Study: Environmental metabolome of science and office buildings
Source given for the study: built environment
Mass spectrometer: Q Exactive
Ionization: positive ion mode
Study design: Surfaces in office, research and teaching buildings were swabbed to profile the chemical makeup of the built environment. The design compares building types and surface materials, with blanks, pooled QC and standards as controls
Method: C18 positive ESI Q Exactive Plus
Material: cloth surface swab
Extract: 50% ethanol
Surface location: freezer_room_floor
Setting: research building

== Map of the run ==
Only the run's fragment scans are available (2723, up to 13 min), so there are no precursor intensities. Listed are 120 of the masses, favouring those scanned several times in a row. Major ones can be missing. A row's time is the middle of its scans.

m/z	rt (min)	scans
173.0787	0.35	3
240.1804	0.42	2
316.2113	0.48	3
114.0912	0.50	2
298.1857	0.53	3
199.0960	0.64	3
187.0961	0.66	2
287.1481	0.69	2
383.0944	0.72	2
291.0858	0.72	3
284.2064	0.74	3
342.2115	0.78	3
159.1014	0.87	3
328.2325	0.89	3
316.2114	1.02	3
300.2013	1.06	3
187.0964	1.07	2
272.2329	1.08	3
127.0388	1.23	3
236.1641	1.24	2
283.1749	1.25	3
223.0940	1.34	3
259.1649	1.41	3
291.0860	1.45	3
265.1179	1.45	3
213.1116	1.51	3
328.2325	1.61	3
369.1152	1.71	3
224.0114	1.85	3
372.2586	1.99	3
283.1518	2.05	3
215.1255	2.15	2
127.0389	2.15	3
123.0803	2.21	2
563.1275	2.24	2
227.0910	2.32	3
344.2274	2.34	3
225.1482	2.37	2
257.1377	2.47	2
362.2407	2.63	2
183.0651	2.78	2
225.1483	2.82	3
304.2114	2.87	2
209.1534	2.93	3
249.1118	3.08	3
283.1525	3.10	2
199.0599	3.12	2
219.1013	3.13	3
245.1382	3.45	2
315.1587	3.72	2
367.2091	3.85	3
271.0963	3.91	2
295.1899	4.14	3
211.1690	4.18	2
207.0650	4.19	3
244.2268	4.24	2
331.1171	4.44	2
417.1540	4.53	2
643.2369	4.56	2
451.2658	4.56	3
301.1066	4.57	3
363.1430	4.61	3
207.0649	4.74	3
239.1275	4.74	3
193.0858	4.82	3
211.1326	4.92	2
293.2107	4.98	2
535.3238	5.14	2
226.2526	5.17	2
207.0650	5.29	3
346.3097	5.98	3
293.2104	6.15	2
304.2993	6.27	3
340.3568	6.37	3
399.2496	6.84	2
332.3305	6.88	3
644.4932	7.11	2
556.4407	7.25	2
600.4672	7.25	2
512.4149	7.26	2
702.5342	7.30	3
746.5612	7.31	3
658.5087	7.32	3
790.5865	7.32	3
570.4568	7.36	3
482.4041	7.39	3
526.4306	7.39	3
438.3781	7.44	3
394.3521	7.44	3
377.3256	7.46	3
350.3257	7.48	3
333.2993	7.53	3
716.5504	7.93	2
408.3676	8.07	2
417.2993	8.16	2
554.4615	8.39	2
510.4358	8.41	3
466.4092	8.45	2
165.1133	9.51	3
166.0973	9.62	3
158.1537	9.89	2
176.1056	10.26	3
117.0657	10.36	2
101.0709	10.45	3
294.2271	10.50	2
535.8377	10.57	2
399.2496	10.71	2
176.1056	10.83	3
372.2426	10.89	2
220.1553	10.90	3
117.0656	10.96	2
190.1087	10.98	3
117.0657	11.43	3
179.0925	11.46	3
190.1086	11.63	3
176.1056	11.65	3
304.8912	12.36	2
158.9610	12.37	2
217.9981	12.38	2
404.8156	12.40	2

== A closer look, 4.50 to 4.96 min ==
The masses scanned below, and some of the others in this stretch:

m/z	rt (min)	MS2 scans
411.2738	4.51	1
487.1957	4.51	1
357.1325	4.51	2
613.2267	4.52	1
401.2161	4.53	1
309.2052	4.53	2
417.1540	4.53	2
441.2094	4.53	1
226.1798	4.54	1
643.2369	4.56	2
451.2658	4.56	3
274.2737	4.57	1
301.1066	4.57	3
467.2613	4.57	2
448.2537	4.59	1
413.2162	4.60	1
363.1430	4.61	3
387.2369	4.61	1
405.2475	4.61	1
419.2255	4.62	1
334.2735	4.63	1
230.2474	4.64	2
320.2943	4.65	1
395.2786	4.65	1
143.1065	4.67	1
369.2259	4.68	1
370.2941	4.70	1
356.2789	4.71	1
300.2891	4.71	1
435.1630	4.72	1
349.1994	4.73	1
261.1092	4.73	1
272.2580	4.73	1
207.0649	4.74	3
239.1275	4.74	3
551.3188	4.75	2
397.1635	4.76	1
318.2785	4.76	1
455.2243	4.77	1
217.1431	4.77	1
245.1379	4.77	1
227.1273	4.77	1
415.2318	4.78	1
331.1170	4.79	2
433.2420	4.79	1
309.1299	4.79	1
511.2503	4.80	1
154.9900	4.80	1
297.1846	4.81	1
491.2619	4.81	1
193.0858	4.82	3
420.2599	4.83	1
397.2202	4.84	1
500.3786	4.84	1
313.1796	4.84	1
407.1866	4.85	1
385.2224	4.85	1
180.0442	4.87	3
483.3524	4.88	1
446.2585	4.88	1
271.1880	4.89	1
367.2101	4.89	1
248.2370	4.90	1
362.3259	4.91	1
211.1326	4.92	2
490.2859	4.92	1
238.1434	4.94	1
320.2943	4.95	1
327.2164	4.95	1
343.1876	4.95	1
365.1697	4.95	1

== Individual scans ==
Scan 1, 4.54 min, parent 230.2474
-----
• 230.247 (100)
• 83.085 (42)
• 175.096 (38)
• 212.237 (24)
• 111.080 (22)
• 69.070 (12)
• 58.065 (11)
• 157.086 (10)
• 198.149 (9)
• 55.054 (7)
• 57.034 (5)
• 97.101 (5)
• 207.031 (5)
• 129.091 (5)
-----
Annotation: Ion C14H32NO+, likely [M+H]+ of C14H31NO; structure open. Estimated probability 0.89.
Assigned peaks:
- 230.247 C14H32NO+ (precursor)
- 212.237 C14H30N+ loss of H2O
- 97.101 C7H13+
- 83.085 C6H11+
- 69.070 C5H9+
- 58.065 C3H8N+ loss of C11H24O
- 57.034 C3H5O+
- 55.054 C4H7+

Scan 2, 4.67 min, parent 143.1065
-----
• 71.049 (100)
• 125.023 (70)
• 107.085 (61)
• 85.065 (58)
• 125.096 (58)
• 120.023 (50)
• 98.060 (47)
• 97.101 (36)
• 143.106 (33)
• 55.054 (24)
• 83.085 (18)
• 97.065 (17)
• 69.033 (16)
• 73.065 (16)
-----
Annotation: Mass differences fit H2O to 125.096, 2 H2O to 107.085, CH2O2 to 97.101, C2H4O2 to 83.085. By mass alone: 125.096 C8H13O+, 98.060 C5H8NO+, 97.101 C7H13+, 97.065 C6H9O+, 85.065 C5H9O+, 83.085 C6H11+, 73.065 C4H9O+, 71.049 C4H7O+, 69.033 C4H5O+, 55.054 C4H7+.

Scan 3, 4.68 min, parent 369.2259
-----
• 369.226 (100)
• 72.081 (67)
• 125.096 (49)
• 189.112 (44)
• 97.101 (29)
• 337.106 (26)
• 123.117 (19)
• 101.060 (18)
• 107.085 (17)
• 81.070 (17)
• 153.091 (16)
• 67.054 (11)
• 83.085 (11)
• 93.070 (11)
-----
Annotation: Ion formula probably C20H33O6+. Another ion of the same compound would help confirm this. Estimated probability 0.69.
Assigned peaks:
- 369.226 C20H33O6+ (precursor)
- 189.112 C9H17O4+ loss of C11H16O2
- 153.091 C9H13O2+
- 125.096 C8H13O+
- 123.117 C9H15+
- 107.085 C8H11+
- 101.060 C5H9O2+
- 97.101 C7H13+
- 93.070 C7H9+
- 83.085 C6H11+
- 81.070 C6H9+
- 67.054 C5H7+

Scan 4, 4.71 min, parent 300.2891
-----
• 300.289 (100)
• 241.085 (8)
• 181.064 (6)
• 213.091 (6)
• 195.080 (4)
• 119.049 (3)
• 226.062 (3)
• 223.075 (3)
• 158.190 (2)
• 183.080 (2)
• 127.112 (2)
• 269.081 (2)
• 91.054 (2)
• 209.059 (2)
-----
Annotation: Ion C18H38NO2+, likely [M]+ of C18H38NO2; structure open.

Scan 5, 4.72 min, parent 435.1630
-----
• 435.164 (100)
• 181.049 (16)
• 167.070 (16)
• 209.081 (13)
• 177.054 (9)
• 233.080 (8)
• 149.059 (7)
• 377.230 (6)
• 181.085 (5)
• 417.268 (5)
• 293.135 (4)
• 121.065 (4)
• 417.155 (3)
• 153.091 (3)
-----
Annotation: Tentative formulas, best first: C20H28NaO9+ 0.10; C21H24N4NaO5+ 0.09. By mass alone: 167.070 C9H11O3+, 121.065 C8H9O+.

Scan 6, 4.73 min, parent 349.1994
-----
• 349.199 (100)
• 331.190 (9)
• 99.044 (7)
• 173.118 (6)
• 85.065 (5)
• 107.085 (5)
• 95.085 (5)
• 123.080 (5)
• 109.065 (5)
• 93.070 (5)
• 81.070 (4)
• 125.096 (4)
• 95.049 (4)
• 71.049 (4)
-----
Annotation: Ion formula probably C20H29O5+. This scan alone may not settle the call. Estimated probability 0.86.
Assigned peaks:
- 349.199 C20H29O5+ (precursor)
- 331.190 C20H27O4+ loss of H2O
- 173.118 C9H17O3+ loss of C11H12O2
- 125.096 C8H13O+
- 123.080 C8H11O+
- 109.065 C7H9O+
- 107.085 C8H11+
- 99.044 C5H7O2+
- 95.085 C7H11+
- 95.049 C6H7O+
- 93.070 C7H9+
- 85.065 C5H9O+
- 81.070 C6H9+
- 71.049 C4H7O+

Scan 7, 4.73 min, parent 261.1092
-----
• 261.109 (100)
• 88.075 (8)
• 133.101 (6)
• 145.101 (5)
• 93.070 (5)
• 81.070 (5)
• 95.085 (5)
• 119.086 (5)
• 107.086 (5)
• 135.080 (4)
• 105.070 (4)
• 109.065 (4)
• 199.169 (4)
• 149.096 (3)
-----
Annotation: Ion C13H18NaO4+, likely [M+Na]+ of C13H18O4; structure open. Estimated probability 0.81.
Assigned peaks:
- 261.109 C13H18NaO4+ (precursor)
- 149.096 C10H13O+ loss of C3H5NaO3
- 145.101 C11H13+ loss of C2H5NaO4
- 135.080 C9H11O+ loss of C4H7NaO3
- 133.101 C10H13+ loss of C3H5NaO4
- 119.086 C9H11+ loss of C4H7NaO4
- 109.065 C7H9O+ loss of C6H9NaO3
- 107.086 C8H11+ loss of C5H7NaO4
- 105.070 C8H9+ loss of C5H9NaO4
- 95.085 C7H11+ loss of C6H7NaO4
- 93.070 C7H9+ loss of C6H9NaO4
- 81.070 C6H9+ loss of C7H9NaO4

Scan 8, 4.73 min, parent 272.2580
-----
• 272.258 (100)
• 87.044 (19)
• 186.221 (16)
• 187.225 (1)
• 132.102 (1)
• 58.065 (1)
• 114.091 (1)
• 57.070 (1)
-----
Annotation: Likely 3-carboxypropyl-decyl-dimethylazanium, CCCCCCCCCC[N+](C)(C)CCCC(=O)O or a close isomer (C16H34NO2, [M]+). Estimated probability 0.76. Class: Fatty Acyls.
Assigned peaks:
- 272.258 C16H34NO2+ (precursor)
- 186.221 C12H28N+ loss of C4H6O2
- 132.102 C6H14NO2+ loss of C10H20
- 87.044 C4H7O2+ loss of C12H27N
- 58.065 C3H8N+

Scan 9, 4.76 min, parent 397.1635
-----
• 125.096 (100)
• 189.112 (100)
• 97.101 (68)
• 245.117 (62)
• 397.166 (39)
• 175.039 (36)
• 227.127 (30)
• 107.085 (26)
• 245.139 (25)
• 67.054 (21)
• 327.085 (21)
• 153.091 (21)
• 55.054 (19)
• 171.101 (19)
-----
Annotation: Ion formula probably C23H25O6+. Estimated probability 0.56.
Assigned peaks:
- 397.166 C23H25O6+ (precursor)
- 327.085 C18H15O6+ loss of C5H10
- 245.117 C15H17O3+ loss of C8H8O3
- 227.127 C12H19O4+ loss of C11H6O2
- 189.112 C9H17O4+
- 175.039 C10H7O3+
- 171.101 C9H15O3+
- 153.091 C9H13O2+
- 125.096 C8H13O+
- 107.085 C8H11+
- 97.101 C7H13+
- 67.054 C5H7+
- 55.054 C4H7+

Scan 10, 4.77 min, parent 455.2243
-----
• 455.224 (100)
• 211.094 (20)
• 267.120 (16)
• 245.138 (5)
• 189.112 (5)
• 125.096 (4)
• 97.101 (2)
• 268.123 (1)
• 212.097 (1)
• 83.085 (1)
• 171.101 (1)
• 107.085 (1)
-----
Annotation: Ion formula probably C21H36NaO9+.
Assigned peaks:
- 455.224 C21H36NaO9+ (precursor)
- 267.120 C12H20NaO5+ loss of C9H16O4
- 245.138 C12H21O5+
- 211.094 C9H16NaO4+
- 189.112 C9H17O4+
- 171.101 C9H15O3+
- 125.096 C8H13O+
- 97.101 C7H13+
- 83.085 C6H11+

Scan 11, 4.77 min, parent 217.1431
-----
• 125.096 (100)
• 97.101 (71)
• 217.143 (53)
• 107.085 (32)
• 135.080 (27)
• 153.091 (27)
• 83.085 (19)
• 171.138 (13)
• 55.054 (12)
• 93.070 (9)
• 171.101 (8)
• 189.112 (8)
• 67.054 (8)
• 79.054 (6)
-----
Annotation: [M+H]+ of C11H20O4; best candidate, uncertain: azelaic acid monoethyl ester, CCOC(=O)CCCCCCCC(=O)O. Estimated probability 0.55.
Assigned peaks:
- 217.143 C11H21O4+ (precursor)
- 189.112 C9H17O4+ loss of C2H4
- 171.138 C10H19O2+ loss of CH2O2
- 171.101 C9H15O3+ loss of C2H6O
- 153.091 C9H13O2+
- 135.080 C9H11O+
- 125.096 C8H13O+ loss of C3H8O3
- 107.085 C8H11+
- 97.101 C7H13+ loss of C4H8O4
- 93.070 C7H9+
- 83.085 C6H11+ loss of C5H10O4
- 79.054 C6H7+
- 67.054 C5H7+ loss of C6H14O4
- 55.054 C4H7+ loss of C7H14O4
Possible structures for C11H20O4 [M+H]+ (probability):
- azelaic acid monoethyl ester, CCOC(=O)CCCCCCCC(=O)O, p=55%
- Undecanedioic acid, O=C(O)CCCCCCCCCC(=O)O, p=3%
- none of these, p=42%

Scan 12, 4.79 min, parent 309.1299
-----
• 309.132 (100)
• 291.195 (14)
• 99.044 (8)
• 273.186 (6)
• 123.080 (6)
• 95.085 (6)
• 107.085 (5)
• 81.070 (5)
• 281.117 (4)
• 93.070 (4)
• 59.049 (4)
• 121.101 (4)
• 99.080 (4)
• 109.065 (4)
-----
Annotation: Ion formula probably C14H22NaO6+. Another ion of the same compound would help confirm this. Estimated probability 0.66.
Assigned peaks:
- 309.132 C14H22NaO6+ (precursor)
- 123.080 C8H11O+ loss of C6H11NaO5
- 121.101 C9H13+ loss of C5H9NaO6
- 109.065 C7H9O+
- 107.085 C8H11+
- 99.080 C6H11O+
- 99.044 C5H7O2+
- 95.085 C7H11+
- 93.070 C7H9+
- 81.070 C6H9+
- 59.049 C3H7O+

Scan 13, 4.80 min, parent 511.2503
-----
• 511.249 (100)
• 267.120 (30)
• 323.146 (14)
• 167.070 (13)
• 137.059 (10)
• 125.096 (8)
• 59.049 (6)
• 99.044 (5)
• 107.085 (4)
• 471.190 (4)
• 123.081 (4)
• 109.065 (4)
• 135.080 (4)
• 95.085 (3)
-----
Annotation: Ion formula probably C24H40NaO10+. Another ion of the same compound would help confirm this. Estimated probability 0.64.
Assigned peaks:
- 511.249 C24H40NaO10+ (precursor)
- 323.146 C15H24NaO6+ loss of C9H16O4
- 267.120 C12H20NaO5+
- 167.070 C9H11O3+
- 137.059 C8H9O2+
- 135.080 C9H11O+
- 125.096 C8H13O+
- 123.081 C8H11O+
- 109.065 C7H9O+
- 107.085 C8H11+
- 99.044 C5H7O2+
- 95.085 C7H11+
- 59.049 C3H7O+

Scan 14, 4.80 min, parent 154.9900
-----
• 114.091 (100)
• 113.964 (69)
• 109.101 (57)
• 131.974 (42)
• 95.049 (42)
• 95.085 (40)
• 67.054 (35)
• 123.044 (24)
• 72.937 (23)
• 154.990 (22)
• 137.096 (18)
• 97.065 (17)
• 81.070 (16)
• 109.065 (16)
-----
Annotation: Probably not a sample metabolite as such: iron adduct ion, FeC4H7N2O+. Estimated probability 0.96.

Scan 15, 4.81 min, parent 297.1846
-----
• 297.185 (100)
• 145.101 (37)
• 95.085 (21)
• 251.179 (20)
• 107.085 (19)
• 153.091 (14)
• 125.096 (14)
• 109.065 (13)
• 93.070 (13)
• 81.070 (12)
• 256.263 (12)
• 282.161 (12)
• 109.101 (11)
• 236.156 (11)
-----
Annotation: Composition C20H25O2+; not identified further. Estimated probability 0.99.
Assigned peaks:
- 297.185 C20H25O2+ (precursor)
- 282.161 C19H22O2+•
- 251.179 C19H23+ loss of CH2O2
- 236.156 C18H20+•
- 153.091 C9H13O2+ loss of C11H12
- 145.101 C11H13+ loss of C9H12O2
- 125.096 C8H13O+ loss of C12H12O
- 109.101 C8H13+ loss of C12H12O2
- 109.065 C7H9O+ loss of C13H16O
- 107.085 C8H11+ loss of C12H14O2
- 95.085 C7H11+
- 93.070 C7H9+
- 81.070 C6H9+

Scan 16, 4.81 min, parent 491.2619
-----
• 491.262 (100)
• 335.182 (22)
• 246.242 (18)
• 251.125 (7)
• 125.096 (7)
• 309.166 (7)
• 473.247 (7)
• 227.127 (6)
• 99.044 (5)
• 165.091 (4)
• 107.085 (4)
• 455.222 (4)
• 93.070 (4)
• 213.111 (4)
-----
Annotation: Ion C25H40NaO8+, likely [M+Na]+ of C25H40O8; structure open. This scan alone may not settle the call. Estimated probability 0.71.
Assigned peaks:
- 491.262 C25H40NaO8+ (precursor)
- 335.182 C17H28NaO5+ loss of C8H12O3
- 309.166 C15H26NaO5+ loss of C10H14O3
- 251.125 C12H20NaO4+
- 227.127 C12H19O4+
- 165.091 C10H13O2+
- 125.096 C8H13O+
- 107.085 C8H11+
- 99.044 C5H7O2+
- 93.070 C7H9+

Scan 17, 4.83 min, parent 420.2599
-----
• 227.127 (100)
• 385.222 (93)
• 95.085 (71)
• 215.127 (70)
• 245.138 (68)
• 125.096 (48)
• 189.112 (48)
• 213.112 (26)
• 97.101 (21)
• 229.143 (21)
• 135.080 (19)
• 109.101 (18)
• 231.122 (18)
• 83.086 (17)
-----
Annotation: Ion formula probably C20H38NO8+.
Assigned peaks:
- 385.222 C20H33O7+ loss of H2O + NH3
- 245.138 C12H21O5+ loss of C8H17NO3
- 231.122 C11H19O5+ loss of C9H19NO3
- 229.143 C12H21O4+ loss of C8H17NO4
- 227.127 C12H19O4+ loss of C8H19NO4
- 215.127 C11H19O4+
- 213.112 C11H17O4+
- 189.112 C9H17O4+
- 135.080 C9H11O+
- 125.096 C8H13O+
- 109.101 C8H13+
- 97.101 C7H13+
- 95.085 C7H11+
- 83.086 C6H11+

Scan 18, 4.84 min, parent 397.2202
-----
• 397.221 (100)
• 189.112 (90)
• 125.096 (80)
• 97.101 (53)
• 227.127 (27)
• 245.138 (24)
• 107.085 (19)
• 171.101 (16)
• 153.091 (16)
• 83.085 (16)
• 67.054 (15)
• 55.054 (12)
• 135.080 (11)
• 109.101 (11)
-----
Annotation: By mass alone: 171.101 C9H15O3+, 153.091 C9H13O2+, 135.080 C9H11O+, 125.096 C8H13O+, 109.101 C8H13+, 107.085 C8H11+, 97.101 C7H13+, 83.085 C6H11+, 67.054 C5H7+, 55.054 C4H7+.

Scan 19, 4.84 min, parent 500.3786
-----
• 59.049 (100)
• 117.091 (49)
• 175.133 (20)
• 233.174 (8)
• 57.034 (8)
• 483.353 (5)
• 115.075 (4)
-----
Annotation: [M+NH4]+ of C24H50O9, probably PPG (8), CC(O)COC(C)COC(C)COC(C)COC(C)COC(C)COC(C)COC(C)CO. Estimated probability 0.72. Class: Organooxygen compounds.
Assigned peaks:
- 483.353 C24H51O9+ loss of NH3
- 233.174 C12H25O4+
- 175.133 C9H19O3+
- 117.091 C6H13O2+
- 59.049 C3H7O+
- 57.034 C3H5O+
Possible structures for C24H50O9 [M+NH4]+ (probability):
- PPG (8), CC(O)COC(C)COC(C)COC(C)COC(C)COC(C)COC(C)COC(C)CO, p=72%
- CC(O)COC(C)COC(C)COC(C)COCC(C)OCC(C)OCC(C)OCC(C)O, p=6%
- none of these, p=22%

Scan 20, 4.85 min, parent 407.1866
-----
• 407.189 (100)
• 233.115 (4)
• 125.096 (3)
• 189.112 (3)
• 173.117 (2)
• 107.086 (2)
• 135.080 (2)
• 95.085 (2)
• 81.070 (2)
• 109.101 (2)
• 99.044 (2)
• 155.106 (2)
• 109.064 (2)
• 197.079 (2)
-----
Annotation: By mass alone: 173.117 C9H17O3+, 155.106 C9H15O2+, 135.080 C9H11O+, 125.096 C8H13O+, 109.101 C8H13+, 109.064 C7H9O+, 107.086 C8H11+, 99.044 C5H7O2+, 95.085 C7H11+, 81.070 C6H9+.

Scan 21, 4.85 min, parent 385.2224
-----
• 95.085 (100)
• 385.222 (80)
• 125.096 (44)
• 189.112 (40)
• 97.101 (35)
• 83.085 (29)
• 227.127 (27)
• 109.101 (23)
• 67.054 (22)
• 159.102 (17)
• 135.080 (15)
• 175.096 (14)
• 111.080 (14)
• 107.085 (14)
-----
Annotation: Ion formula probably C20H33O7+. Another ion of the same compound would help confirm this. Estimated probability 0.81.
Assigned peaks:
- 385.222 C20H33O7+ (precursor)
- 227.127 C12H19O4+ loss of C8H14O3
- 189.112 C9H17O4+ loss of C11H16O3
- 175.096 C8H15O4+
- 159.102 C8H15O3+
- 135.080 C9H11O+
- 125.096 C8H13O+
- 111.080 C7H11O+
- 109.101 C8H13+
- 107.085 C8H11+
- 97.101 C7H13+
- 95.085 C7H11+
- 83.085 C6H11+
- 67.054 C5H7+

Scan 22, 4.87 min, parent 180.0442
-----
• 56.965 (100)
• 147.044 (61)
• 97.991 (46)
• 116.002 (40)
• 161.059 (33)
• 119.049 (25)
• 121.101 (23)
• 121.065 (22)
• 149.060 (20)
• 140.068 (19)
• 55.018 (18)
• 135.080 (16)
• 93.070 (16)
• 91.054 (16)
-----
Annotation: By mass alone: 55.018 C3H3O+.

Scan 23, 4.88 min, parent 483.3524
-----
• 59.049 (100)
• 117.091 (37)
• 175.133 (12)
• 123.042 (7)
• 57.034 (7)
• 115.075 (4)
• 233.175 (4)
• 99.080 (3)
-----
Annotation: Appears at about the same time as scan 19, and together they fit one molecule, C24H50O9, as [M+NH4]+ there and [M+H]+ here. PPG (8), C24H50O9, [M+H]+, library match (level 2). SMILES CC(O)COC(C)COC(C)COC(C)COC(C)COC(C)COC(C)COC(C)CO.
Assigned peaks:
- 233.175 C12H25O4+
- 175.133 C9H19O3+
- 117.091 C6H13O2+
- 115.075 C6H11O2+
- 99.080 C6H11O+
- 59.049 C3H7O+
- 57.034 C3H5O+

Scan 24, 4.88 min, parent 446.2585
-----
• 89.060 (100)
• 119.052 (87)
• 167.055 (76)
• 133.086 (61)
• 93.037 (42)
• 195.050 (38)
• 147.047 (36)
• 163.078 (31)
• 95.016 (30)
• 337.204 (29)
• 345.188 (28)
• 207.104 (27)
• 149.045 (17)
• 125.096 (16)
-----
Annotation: By mass alone: 149.045 C5H9O5+, 133.086 C6H13O3+, 125.096 C8H13O+, 89.060 C4H9O2+. Possible markers: 133.086 (polyethylene glycol unit), 89.060 (polyethylene glycol unit).

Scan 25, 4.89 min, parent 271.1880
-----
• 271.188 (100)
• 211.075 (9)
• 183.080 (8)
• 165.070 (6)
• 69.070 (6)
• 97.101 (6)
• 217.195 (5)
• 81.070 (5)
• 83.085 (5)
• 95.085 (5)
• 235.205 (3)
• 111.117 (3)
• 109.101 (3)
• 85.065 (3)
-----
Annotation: Ion C13H28NaO4+, likely [M+Na]+ of C13H28O4; structure open. Estimated probability 0.92. Class: Organooxygen compounds. Another ion of the same compound would help confirm this.
Assigned peaks:
- 271.188 C13H28NaO4+ (precursor)
- 111.117 C8H15+
- 109.101 C8H13+
- 97.101 C7H13+
- 95.085 C7H11+
- 85.065 C5H9O+
- 83.085 C6H11+
- 81.070 C6H9+
- 69.070 C5H9+

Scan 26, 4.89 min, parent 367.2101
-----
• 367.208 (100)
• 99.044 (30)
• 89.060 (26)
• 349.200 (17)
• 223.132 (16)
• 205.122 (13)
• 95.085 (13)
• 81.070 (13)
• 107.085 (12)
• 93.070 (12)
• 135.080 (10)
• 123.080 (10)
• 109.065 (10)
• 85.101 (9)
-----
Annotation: Tentative formulas, best first: C20H31O6+ 0.87. If C20H31O6+: peaks explained: 349.200 C20H29O5+, 223.132 C13H19O3+, 205.122 C13H17O2+, 135.080 C9H11O+, 123.080 C8H11O+, 109.065 C7H9O+, 107.085 C8H11+, 99.044 C5H7O2+, 95.085 C7H11+, 93.070 C7H9+, 89.060 C4H9O2+, 85.101 C6H13+, 81.070 C6H9+. Mass differences fit H2O to 349.200.

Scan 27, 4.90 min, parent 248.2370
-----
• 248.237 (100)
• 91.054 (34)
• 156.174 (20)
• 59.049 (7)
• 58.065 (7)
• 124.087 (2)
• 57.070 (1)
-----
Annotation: Composition C17H30N+; not identified further. Estimated probability 1.00. Class: Benzene and substituted derivatives.
Assigned peaks:
- 248.237 C17H30N+ (precursor)
- 156.174 C10H22N+ loss of C7H8
- 91.054 C7H7+ loss of C10H23N
- 58.065 C3H8N+ loss of C14H22

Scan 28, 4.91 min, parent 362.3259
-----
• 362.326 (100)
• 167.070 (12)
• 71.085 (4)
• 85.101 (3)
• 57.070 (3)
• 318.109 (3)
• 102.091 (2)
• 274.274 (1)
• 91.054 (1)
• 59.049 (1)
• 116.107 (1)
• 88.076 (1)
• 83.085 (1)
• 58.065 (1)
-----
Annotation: Composition C20H44NO4+; not identified further.

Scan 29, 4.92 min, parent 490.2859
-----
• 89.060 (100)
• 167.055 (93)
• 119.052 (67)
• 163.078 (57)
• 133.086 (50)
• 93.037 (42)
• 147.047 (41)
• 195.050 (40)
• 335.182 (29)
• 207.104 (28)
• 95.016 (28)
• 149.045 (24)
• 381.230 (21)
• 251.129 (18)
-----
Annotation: Ion formula probably C20H44NO12+. This spectrum alone may not be enough to confirm it. Estimated probability 0.51.
Assigned peaks:
- 251.129 C17H17NO+•
- 207.104 C15H13N+•
- 195.050 C6H11O7+
- 167.055 C5H11O6+
- 149.045 C5H9O5+
- 133.086 C6H13O3+
- 89.060 C4H9O2+

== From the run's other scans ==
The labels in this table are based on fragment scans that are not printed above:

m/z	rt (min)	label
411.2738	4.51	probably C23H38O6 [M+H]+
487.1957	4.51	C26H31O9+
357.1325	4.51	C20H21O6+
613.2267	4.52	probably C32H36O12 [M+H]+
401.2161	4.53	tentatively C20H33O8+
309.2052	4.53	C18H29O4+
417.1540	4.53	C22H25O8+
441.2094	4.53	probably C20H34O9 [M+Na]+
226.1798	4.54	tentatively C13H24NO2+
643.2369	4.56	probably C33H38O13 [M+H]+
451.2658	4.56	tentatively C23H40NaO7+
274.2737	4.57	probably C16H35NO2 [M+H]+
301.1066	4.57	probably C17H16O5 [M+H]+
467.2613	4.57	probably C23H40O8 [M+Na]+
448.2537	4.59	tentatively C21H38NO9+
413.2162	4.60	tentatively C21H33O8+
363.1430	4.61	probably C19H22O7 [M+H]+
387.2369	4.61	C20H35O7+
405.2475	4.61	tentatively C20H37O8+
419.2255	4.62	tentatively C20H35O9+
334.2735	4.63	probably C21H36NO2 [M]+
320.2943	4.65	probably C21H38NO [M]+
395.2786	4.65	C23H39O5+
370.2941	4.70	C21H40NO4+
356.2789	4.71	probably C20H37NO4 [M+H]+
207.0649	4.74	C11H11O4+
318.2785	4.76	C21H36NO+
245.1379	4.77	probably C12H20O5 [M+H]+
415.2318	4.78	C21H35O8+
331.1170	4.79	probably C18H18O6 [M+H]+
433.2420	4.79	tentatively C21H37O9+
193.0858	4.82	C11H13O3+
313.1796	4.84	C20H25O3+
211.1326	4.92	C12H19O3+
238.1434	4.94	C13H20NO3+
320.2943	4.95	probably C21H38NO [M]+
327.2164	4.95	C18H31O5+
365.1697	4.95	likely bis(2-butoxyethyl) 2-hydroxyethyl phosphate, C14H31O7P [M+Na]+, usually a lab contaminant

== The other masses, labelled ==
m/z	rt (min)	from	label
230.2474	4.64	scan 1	probably C14H31NO [M+H]+
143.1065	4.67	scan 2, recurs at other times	unknown (perhaps background, or a peak's tail)
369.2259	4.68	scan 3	tentatively C20H33O6+
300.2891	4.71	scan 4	probably C18H38NO2 [M]+
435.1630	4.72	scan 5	unknown
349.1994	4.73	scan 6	tentatively C20H29O5+
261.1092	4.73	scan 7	probably C13H18O4 [M+Na]+
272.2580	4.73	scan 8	likely 3-carboxypropyl-decyl-dimethylazanium or an isomer, C16H34NO2 [M]+, usually a lab contaminant
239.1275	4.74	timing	probably [M+H]+ of the molecule that gives 261.1092 (C13H18O4)
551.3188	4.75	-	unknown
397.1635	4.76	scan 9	tentatively C23H25O6+
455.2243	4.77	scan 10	tentatively C21H36NaO9+
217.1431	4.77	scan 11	tentatively azelaic acid monoethyl ester, C11H20O4 [M+H]+
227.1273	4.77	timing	probably [M+H-H2O]+ of the molecule that gives 245.1379 (C12H20O5)
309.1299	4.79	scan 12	tentatively C14H22NaO6+
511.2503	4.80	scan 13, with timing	probably [2M+Na]+ of the molecule that gives 245.1379 (C12H20O5)
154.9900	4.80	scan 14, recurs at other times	probably an iron adduct ion (perhaps background, or a peak's tail)
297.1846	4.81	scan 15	C20H25O2+
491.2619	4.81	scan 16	probably C25H40O8 [M+Na]+
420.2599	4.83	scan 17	tentatively C20H38NO8+
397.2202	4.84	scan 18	unknown
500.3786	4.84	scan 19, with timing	probably [M+NH4]+ of the molecule that gives 483.3524 (putatively PPG (8)), usually a lab contaminant
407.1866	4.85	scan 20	unknown
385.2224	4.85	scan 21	tentatively C20H33O7+
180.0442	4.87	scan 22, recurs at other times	unknown (perhaps background, or a peak's tail)
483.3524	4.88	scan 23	putatively PPG (8), C24H50O9 [M+H]+, usually a lab contaminant
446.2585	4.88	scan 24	unknown
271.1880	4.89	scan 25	probably C13H28O4 [M+Na]+
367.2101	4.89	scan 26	unknown
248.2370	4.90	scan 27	C17H30N+
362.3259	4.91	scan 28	probably C20H44NO4+
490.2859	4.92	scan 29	tentatively C20H44NO12+
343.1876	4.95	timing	probably [M+H]+ of the molecule that gives 365.1697 (likely bis(2-butoxyethyl) 2-hydroxyethyl phosphate), usually a lab contaminant

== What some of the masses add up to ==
- At 4.73 min, 2 masses probably come from one molecule, C13H18O4: 261.1092 [M+Na]+ and 239.1275 [M+H]+.
- At 4.77 min, 3 masses probably come from one molecule, C12H20O5: 245.1379 [M+H]+, 227.1273 [M+H-H2O]+ and 511.2503 [2M+Na]+.
- At 4.88 min, 2 masses probably come from one molecule, putatively PPG (8) (C24H50O9), usually a lab contaminant: 483.3524 [M+H]+ and 500.3786 [M+NH4]+.
- At 4.95 min, 2 masses probably come from one molecule, likely bis(2-butoxyethyl) 2-hydroxyethyl phosphate (C14H31O7P), usually a lab contaminant: 365.1697 [M+Na]+ and 343.1876 [M+H]+.